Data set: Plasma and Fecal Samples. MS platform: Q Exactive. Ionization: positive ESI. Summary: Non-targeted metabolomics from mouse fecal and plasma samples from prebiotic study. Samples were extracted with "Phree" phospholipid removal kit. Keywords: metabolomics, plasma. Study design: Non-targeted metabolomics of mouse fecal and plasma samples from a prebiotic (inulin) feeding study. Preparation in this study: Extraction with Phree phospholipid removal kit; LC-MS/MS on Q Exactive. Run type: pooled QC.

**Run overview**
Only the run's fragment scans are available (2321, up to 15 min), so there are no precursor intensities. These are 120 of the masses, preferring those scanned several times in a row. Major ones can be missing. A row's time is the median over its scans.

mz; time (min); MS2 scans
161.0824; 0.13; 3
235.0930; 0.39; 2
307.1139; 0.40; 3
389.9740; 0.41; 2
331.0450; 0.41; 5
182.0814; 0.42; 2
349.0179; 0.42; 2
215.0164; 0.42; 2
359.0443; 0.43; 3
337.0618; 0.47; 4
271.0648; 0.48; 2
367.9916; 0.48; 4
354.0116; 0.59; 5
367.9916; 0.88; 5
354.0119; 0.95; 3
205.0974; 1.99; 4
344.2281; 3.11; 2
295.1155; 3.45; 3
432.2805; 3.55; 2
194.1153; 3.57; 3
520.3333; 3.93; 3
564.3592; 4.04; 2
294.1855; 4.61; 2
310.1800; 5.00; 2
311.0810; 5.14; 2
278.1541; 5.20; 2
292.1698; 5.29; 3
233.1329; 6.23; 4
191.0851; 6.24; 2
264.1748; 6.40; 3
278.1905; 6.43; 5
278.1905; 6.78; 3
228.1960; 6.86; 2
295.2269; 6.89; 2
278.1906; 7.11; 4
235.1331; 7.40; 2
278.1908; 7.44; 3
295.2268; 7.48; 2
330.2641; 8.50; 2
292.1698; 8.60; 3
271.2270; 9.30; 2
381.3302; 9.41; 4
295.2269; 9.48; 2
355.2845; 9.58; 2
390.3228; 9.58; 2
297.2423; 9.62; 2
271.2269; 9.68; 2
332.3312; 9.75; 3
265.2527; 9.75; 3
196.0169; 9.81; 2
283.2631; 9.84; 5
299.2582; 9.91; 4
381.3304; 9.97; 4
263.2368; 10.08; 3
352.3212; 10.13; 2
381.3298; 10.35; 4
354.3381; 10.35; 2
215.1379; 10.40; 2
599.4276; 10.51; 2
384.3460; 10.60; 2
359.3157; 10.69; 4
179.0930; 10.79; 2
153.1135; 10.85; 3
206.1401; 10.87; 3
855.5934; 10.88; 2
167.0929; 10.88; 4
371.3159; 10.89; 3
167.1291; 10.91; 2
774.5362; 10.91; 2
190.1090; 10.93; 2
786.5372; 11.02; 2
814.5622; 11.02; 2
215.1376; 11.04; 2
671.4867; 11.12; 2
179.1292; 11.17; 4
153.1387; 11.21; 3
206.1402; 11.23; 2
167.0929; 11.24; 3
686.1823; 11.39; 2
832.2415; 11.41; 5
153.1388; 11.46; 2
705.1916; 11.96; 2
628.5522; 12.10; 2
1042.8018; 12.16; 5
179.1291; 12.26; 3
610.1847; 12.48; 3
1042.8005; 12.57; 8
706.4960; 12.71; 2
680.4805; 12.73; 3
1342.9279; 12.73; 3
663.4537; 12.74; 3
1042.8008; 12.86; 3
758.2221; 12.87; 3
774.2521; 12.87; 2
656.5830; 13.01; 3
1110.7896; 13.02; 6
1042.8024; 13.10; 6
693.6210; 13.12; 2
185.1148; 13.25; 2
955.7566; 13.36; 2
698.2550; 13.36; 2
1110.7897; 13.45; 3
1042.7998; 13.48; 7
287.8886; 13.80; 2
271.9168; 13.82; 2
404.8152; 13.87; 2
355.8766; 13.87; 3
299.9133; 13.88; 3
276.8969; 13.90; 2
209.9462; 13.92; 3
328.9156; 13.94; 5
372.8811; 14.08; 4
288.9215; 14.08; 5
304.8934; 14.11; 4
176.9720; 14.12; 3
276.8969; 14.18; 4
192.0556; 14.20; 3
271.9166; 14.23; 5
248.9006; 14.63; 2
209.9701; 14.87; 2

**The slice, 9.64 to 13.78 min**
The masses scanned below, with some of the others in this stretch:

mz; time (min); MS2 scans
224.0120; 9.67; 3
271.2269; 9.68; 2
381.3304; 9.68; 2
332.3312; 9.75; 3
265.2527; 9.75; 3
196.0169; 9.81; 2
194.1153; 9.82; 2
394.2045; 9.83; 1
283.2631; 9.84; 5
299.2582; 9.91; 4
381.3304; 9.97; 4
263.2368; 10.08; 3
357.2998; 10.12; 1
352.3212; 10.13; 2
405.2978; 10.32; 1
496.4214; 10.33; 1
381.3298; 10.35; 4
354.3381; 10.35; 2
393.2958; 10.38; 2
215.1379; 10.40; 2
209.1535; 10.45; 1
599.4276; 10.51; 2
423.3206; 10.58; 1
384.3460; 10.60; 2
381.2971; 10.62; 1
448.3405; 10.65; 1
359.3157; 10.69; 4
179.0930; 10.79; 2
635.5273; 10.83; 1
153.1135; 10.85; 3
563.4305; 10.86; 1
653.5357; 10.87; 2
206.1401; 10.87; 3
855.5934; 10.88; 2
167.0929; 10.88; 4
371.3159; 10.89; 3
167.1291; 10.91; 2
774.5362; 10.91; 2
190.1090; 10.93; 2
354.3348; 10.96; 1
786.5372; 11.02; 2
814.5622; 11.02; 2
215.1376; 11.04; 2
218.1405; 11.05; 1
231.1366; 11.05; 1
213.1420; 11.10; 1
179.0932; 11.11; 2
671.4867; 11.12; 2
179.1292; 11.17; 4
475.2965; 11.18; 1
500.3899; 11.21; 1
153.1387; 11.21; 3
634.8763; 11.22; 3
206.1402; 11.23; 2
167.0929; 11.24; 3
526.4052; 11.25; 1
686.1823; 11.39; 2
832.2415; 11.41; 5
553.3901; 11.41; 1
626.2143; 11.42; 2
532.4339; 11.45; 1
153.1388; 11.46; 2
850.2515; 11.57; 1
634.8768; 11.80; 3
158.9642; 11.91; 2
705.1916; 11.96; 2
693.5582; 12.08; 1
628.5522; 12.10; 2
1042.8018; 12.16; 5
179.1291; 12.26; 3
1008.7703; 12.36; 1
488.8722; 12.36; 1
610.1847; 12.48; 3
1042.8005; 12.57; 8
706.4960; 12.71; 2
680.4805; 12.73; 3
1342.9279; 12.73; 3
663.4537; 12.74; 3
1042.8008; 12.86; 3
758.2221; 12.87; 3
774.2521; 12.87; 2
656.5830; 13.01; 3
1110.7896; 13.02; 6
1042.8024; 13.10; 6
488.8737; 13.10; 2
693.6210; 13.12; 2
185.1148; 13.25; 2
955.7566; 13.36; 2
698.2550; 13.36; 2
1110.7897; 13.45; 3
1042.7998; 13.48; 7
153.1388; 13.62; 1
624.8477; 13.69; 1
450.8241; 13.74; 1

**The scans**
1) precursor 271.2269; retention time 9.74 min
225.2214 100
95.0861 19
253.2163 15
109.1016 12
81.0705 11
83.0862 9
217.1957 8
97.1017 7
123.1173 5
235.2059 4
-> Ion formula C16H31O3+; adduct and structure open. Class: Fatty Acyls.
Assigned peaks:
  253.2163 C16H29O2+ (H2O lost)
  235.2059 C16H27O+ (2 H2O lost)
  225.2214 C15H29O+ (CH2O2 lost)
  217.1957 C16H25+ (3 H2O lost)
  123.1173 C9H15+
  109.1016 C8H13+
  97.1017 C7H13+
  95.0861 C7H11+
  83.0862 C6H11+
  81.0705 C6H9+

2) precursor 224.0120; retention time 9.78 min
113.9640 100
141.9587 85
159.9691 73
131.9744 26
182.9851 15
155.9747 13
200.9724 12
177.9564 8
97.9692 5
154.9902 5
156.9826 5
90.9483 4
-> Reads as inorganic or metal-containing ion.

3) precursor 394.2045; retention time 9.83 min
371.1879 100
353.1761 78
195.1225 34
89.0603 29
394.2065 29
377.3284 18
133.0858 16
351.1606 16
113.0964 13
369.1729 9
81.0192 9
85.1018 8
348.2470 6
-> Fragments with one fitting formula: 133.0858 C6H13O3+, 113.0964 C7H13O+, 89.0603 C4H9O2+, 85.1018 C6H13+.

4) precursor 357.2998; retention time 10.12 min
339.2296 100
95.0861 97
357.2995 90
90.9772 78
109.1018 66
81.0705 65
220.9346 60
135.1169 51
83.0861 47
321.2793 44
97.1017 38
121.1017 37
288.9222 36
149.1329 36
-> Ion C21H41O4+, likely [M+H]+ of C21H40O4; structure open.
Assigned peaks:
  357.2995 precursor
  321.2793 C21H37O2+ (2 H2O lost)
  149.1329 C11H17+
  135.1169 C10H15+
  121.1017 C9H13+
  109.1018 C8H13+
  97.1017 C7H13+
  95.0861 C7H11+
  83.0861 C6H11+
  81.0705 C6H9+

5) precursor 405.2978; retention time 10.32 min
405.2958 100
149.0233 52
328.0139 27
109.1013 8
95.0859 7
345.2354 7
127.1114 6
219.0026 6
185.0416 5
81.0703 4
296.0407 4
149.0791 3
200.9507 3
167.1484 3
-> Fragments with one fitting formula: 149.0233 C8H5O3+, 109.1013 C8H13+, 95.0859 C7H11+, 81.0703 C6H9+.

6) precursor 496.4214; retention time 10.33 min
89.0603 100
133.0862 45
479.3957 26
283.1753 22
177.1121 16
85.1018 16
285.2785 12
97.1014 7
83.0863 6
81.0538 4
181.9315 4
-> Tentatively 3,6,9,12,15,18-Hexaoxadotriacontan-1-ol, CCCCCCCCCCCCCCOCCOCCOCCOCCOCCOCCO or a related isomer (C26H54O7, [M+NH4]+). Class: Organooxygen compounds.
Assigned peaks:
  479.3957 C26H55O7+ (NH3 lost)
  283.1753 C12H27O7+
  97.1014 C7H13+
  85.1018 C6H13+
  83.0863 C6H11+

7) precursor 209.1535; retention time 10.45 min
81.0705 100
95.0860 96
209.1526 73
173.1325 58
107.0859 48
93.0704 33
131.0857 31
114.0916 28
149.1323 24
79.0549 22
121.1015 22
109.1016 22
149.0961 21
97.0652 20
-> Precursor loses 2 H2O to 173.1325, C2H4O2 to 149.1323. Fragments with one fitting formula: 149.1323 C11H17+, 149.0961 C10H13O+, 121.1015 C9H13+, 109.1016 C8H13+, 107.0859 C8H11+, 97.0652 C6H9O+, 95.0860 C7H11+, 93.0704 C7H9+, 81.0705 C6H9+, 79.0549 C6H7+.

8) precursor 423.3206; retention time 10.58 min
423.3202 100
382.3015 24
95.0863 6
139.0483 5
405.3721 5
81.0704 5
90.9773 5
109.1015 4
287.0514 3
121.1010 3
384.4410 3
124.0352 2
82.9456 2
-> Fragments with one fitting formula: 121.1010 C9H13+, 109.1015 C8H13+, 95.0863 C7H11+, 81.0704 C6H9+.

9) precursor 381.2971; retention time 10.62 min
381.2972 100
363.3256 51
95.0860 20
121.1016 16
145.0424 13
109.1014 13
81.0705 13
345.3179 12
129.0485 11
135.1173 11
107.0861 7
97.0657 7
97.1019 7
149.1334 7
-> Ion formula probably C21H42NaO4+.
Assigned peaks:
  381.2972 precursor
  149.1334 C11H17+
  135.1173 C10H15+
  121.1016 C9H13+
  109.1014 C8H13+
  107.0861 C8H11+
  97.1019 C7H13+
  97.0657 C6H9O+
  95.0860 C7H11+
  81.0705 C6H9+

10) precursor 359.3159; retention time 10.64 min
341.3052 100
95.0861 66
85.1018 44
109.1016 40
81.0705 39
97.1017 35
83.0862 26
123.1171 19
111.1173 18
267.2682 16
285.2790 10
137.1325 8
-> C21H42O4, [M+H]+: MG 18:0 or an isomer (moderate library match). The spectrum gives chain length, not branching or attachment site.
Assigned peaks:
  341.3052 C21H41O3+ (H2O lost)
  285.2790 C18H37O2+ (C3H6O2 lost)
  267.2682 C18H35O+ (C3H8O3 lost)
  137.1325 C10H17+
  123.1171 C9H15+
  111.1173 C8H15+
  109.1016 C8H13+
  97.1017 C7H13+
  95.0861 C7H11+
  85.1018 C6H13+
  83.0862 C6H11+
  81.0705 C6H9+

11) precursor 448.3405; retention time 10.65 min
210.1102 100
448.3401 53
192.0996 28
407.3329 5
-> Ion formula probably C25H47NNaO4+.
Assigned peaks:
  448.3401 precursor
  210.1102 C9H17NNaO3+
  192.0996 C9H15NNaO2+

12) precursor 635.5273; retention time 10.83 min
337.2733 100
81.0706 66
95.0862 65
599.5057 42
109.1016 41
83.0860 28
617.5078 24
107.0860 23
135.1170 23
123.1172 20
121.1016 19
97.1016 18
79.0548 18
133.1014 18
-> Ion C39H71O6+, likely [M+H]+ of C39H70O6; structure open. Class: Fatty Acyls.
Assigned peaks:
  599.5057 C39H67O4+ (2 H2O lost)
  135.1170 C10H15+
  133.1014 C10H13+
  123.1172 C9H15+
  121.1016 C9H13+
  109.1016 C8H13+
  107.0860 C8H11+
  97.1016 C7H13+
  95.0862 C7H11+
  83.0860 C6H11+
  81.0706 C6H9+
  79.0548 C6H7+

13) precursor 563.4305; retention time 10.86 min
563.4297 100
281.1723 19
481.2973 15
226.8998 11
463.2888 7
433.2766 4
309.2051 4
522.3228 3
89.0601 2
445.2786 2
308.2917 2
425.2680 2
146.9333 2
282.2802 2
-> Fragments with one fitting formula: 89.0601 C4H9O2+.

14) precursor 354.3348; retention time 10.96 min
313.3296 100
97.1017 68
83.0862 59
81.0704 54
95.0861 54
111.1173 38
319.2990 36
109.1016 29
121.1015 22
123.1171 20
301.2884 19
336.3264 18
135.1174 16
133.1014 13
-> Precursor loses H2O + NH3 to 319.2990. Fragments with one fitting formula: 135.1174 C10H15+, 133.1014 C10H13+, 123.1171 C9H15+, 121.1015 C9H13+, 111.1173 C8H15+, 109.1016 C8H13+, 97.1017 C7H13+, 95.0861 C7H11+, 83.0862 C6H11+, 81.0704 C6H9+.

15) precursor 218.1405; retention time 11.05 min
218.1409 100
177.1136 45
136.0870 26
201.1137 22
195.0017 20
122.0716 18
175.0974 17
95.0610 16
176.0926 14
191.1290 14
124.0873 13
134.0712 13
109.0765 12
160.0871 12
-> Ion formula probably C11H16N5+. The call may need more than this one scan.
Assigned peaks:
  218.1409 precursor
  201.1137 C11H13N4+ (NH3 lost)
  191.1290 C10H15N4+ (HCN lost)
  176.0926 C8H10N5+ (C3H6 lost)
  175.0974 C9H11N4+ (C2H5N lost)
  160.0871 C9H10N3+ (C2H6N2 lost)
  136.0870 C7H10N3+ (C4H6N2 lost)
  134.0712 C7H8N3+ (C4H8N2 lost)
  124.0873 C6H10N3+ (C5H6N2 lost)
  122.0716 C6H8N3+ (C5H8N2 lost)
  109.0765 C6H9N2+
  95.0610 C5H7N2+

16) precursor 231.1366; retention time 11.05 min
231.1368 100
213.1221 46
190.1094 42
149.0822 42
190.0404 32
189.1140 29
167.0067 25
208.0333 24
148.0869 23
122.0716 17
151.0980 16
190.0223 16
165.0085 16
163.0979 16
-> Fragments with one fitting formula: 163.0979 C8H11N4+, 151.0980 C7H11N4+, 149.0822 C7H9N4+, 148.0869 C8H10N3+, 122.0716 C6H8N3+.

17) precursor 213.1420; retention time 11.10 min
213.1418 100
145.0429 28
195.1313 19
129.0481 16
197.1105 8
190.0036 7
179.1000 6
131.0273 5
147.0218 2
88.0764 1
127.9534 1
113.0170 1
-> Precursor loses H2O to 195.1313.

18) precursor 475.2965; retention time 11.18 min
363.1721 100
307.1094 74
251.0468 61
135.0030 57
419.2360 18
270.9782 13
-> [M+H]+ of C28H43O4P; best candidate, uncertain: bis(2,4-ditert-butylphenyl) hydrogen phosphate, CC(C)(C)c1ccc(OP(=O)(O)Oc2ccc(C(C)(C)C)cc2C(C)(C)C)c(C(C)(C)C)c1.
Structure candidates for C28H43O4P [M+H]+, most likely first:
  57% bis(2,4-ditert-butylphenyl) hydrogen phosphate, CC(C)(C)c1ccc(OP(=O)(O)Oc2ccc(C(C)(C)C)cc2C(C)(C)C)c(C(C)(C)C)c1
  43% other
Assigned peaks:
  419.2360 C24H36O4P+ (C4H8 lost)
  363.1721 C20H28O4P+
  307.1094 C16H20O4P+
  251.0468 C12H12O4P+

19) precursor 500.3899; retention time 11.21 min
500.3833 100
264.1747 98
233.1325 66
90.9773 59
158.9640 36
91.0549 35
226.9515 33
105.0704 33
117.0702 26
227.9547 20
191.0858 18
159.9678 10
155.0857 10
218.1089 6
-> Fragments with one fitting formula: 155.0857 C12H11+, 117.0702 C9H9+, 105.0704 C8H9+, 91.0549 C7H7+.

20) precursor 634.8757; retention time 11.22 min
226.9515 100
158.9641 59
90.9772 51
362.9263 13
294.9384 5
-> Reads as salt cluster ion.

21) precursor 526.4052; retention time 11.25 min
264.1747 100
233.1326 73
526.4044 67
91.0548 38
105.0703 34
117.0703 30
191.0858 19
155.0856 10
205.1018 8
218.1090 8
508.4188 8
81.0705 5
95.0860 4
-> Ranked ion formulas (unconfirmed): C37H52NO+ 0.75. If C37H52NO+: fragments: 264.1747 C19H22N+, 233.1326 C18H17+, 205.1018 C16H13+, 191.0858 C15H11+, 155.0856 C12H11+, 117.0703 C9H9+, 105.0703 C8H9+, 95.0860 C7H11+, 91.0548 C7H7+, 81.0705 C6H9+.

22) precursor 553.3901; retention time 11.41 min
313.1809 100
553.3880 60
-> Likely CCCCCCCCCCCCOC(=O)CCSCCC(=O)OCCCCCCC(O)CCCCC or a close isomer (C30H58O5S, [M+Na]+). Another ion of the same compound would help confirm this.
Assigned peaks:
  553.3880 precursor
  313.1809 C15H30NaO3S+

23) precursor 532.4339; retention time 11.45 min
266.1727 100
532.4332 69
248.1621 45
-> Ranked ion formulas (unconfirmed): C31H59NNaO4+ 0.09.

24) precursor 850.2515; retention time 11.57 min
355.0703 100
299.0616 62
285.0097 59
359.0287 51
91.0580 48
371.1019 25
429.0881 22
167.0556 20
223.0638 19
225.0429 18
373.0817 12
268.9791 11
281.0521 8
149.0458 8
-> Reads as siloxane background ion.

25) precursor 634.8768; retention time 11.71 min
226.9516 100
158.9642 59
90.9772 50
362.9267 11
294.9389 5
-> Reads as salt cluster ion.

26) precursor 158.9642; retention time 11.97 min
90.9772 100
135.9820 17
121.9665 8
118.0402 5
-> Reads as salt cluster ion.

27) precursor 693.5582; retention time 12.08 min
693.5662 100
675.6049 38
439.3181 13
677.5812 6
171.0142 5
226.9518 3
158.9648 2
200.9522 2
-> Reads as inorganic or metal-containing ion.

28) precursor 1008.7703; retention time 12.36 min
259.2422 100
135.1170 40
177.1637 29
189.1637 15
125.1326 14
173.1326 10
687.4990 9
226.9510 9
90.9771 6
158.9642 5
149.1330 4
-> Fragments with one fitting formula: 173.1326 C13H17+, 135.1170 C10H15+, 125.1326 C9H17+.

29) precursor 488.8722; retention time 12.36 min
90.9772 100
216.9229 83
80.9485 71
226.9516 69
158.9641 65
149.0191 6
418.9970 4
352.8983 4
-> Reads as inorganic or metal-containing ion.

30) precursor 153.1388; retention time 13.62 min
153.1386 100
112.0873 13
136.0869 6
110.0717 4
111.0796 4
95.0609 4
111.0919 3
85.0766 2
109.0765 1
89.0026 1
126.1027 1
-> Ion formula probably C9H17N2+. The call may need more than this one scan.

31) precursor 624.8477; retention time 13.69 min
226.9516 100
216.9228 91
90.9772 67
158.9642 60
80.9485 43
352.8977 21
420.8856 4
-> Reads as inorganic or metal-containing ion.

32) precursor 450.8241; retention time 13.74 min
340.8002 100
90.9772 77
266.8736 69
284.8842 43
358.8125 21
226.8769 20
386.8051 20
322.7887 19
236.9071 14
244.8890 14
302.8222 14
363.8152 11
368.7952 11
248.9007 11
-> Reads as inorganic or metal-containing ion.

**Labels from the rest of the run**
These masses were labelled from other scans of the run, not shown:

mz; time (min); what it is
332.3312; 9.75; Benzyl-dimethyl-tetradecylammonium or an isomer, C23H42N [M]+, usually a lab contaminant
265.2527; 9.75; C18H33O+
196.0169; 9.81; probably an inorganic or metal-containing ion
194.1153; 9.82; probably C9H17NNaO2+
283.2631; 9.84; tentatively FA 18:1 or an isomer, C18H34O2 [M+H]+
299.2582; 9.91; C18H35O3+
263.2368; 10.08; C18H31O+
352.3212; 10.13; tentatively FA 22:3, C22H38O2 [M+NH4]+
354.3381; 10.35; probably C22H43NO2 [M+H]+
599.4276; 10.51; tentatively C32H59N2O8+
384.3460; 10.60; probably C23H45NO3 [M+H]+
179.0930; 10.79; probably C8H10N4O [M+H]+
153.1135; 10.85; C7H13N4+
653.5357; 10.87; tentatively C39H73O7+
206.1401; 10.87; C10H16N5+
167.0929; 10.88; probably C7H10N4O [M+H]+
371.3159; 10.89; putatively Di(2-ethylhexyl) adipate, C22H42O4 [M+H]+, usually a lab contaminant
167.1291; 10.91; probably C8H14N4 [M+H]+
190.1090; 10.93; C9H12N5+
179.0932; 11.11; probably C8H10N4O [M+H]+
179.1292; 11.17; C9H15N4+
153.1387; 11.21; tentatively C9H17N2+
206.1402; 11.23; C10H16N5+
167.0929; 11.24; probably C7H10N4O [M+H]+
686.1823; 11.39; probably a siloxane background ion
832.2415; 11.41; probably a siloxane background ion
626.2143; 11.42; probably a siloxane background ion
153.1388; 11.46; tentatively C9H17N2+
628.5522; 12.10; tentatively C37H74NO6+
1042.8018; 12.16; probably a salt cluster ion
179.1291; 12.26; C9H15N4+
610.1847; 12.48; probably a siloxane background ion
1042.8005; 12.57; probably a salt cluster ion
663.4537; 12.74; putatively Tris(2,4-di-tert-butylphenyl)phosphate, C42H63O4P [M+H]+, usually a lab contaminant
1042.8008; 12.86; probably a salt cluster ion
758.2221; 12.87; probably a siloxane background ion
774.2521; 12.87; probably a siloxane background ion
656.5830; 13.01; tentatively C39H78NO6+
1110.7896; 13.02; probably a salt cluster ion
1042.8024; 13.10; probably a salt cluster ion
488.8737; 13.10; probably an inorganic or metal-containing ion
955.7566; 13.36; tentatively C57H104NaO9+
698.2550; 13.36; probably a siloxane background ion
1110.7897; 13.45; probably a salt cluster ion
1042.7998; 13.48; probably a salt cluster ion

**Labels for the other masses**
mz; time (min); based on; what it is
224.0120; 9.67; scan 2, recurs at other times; probably an inorganic or metal-containing ion (perhaps background, or a peak's tail)
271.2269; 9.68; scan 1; C16H31O3+
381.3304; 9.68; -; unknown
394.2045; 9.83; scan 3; unknown
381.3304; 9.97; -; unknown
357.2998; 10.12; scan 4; probably C21H40O4 [M+H]+
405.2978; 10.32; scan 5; unknown
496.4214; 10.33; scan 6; tentatively 3,6,9,12,15,18-Hexaoxadotriacontan-1-ol or an isomer, C26H54O7 [M+NH4]+, usually a lab contaminant
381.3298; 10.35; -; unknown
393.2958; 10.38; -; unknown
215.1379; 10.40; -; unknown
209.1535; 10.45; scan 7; unknown
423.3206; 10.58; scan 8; unknown
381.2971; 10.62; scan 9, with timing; probably [M+Na]+ of the molecule that gives 359.3157 (tentatively MG 18:0 or an isomer)
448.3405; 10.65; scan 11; tentatively C25H47NNaO4+
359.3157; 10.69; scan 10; tentatively MG 18:0 or an isomer, C21H42O4 [M+H]+
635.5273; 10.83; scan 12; probably C39H70O6 [M+H]+
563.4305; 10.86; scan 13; unknown
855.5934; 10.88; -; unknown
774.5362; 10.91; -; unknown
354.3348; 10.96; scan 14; unknown
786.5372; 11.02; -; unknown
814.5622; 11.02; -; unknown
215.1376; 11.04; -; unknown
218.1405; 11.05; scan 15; tentatively C11H16N5+
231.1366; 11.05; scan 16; unknown
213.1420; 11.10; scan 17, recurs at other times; unknown (perhaps background, or a peak's tail)
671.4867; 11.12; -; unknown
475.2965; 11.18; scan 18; tentatively bis(2,4-ditert-butylphenyl) hydrogen phosphate, C28H43O4P [M+H]+, usually a lab contaminant
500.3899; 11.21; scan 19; unknown
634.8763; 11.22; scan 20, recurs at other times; probably a salt cluster ion (perhaps background, or a peak's tail)
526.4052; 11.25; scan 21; unknown
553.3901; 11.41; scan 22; likely CCCCCCCCCCCCOC(=O)CCSCCC(=O)OCCCCCCC(O)CCCCC or an isomer, C30H58O5S [M+Na]+, usually a lab contaminant
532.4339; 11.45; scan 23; unknown
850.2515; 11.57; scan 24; probably a siloxane background ion
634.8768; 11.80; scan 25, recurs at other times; probably a salt cluster ion (perhaps background, or a peak's tail)
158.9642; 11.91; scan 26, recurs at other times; probably a salt cluster ion (perhaps background, or a peak's tail)
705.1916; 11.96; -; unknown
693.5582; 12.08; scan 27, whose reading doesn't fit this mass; unknown
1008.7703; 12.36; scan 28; unknown
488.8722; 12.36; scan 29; probably an inorganic or metal-containing ion
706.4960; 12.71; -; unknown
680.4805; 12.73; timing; probably [M+NH4]+ of the molecule that gives 663.4537 (putatively Tris(2,4-di-tert-butylphenyl)phosphate), usually a lab contaminant
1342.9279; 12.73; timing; probably [2M+NH4]+ of the molecule that gives 663.4537 (putatively Tris(2,4-di-tert-butylphenyl)phosphate), usually a lab contaminant
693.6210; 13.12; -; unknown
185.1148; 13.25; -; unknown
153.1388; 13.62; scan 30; tentatively C9H17N2+
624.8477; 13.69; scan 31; probably an inorganic or metal-containing ion
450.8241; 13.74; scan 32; probably an inorganic or metal-containing ion

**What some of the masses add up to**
- At 10.69 min, 2 masses probably come from one molecule, tentatively MG 18:0 or an isomer (C21H42O4): 359.3157 [M+H]+ and 381.2971 [M+Na]+.
- At 12.74 min, 3 masses probably come from one molecule, putatively Tris(2,4-di-tert-butylphenyl)phosphate (C42H63O4P), usually a lab contaminant: 663.4537 [M+H]+, 680.4805 [M+NH4]+ and 1342.9279 [2M+NH4]+.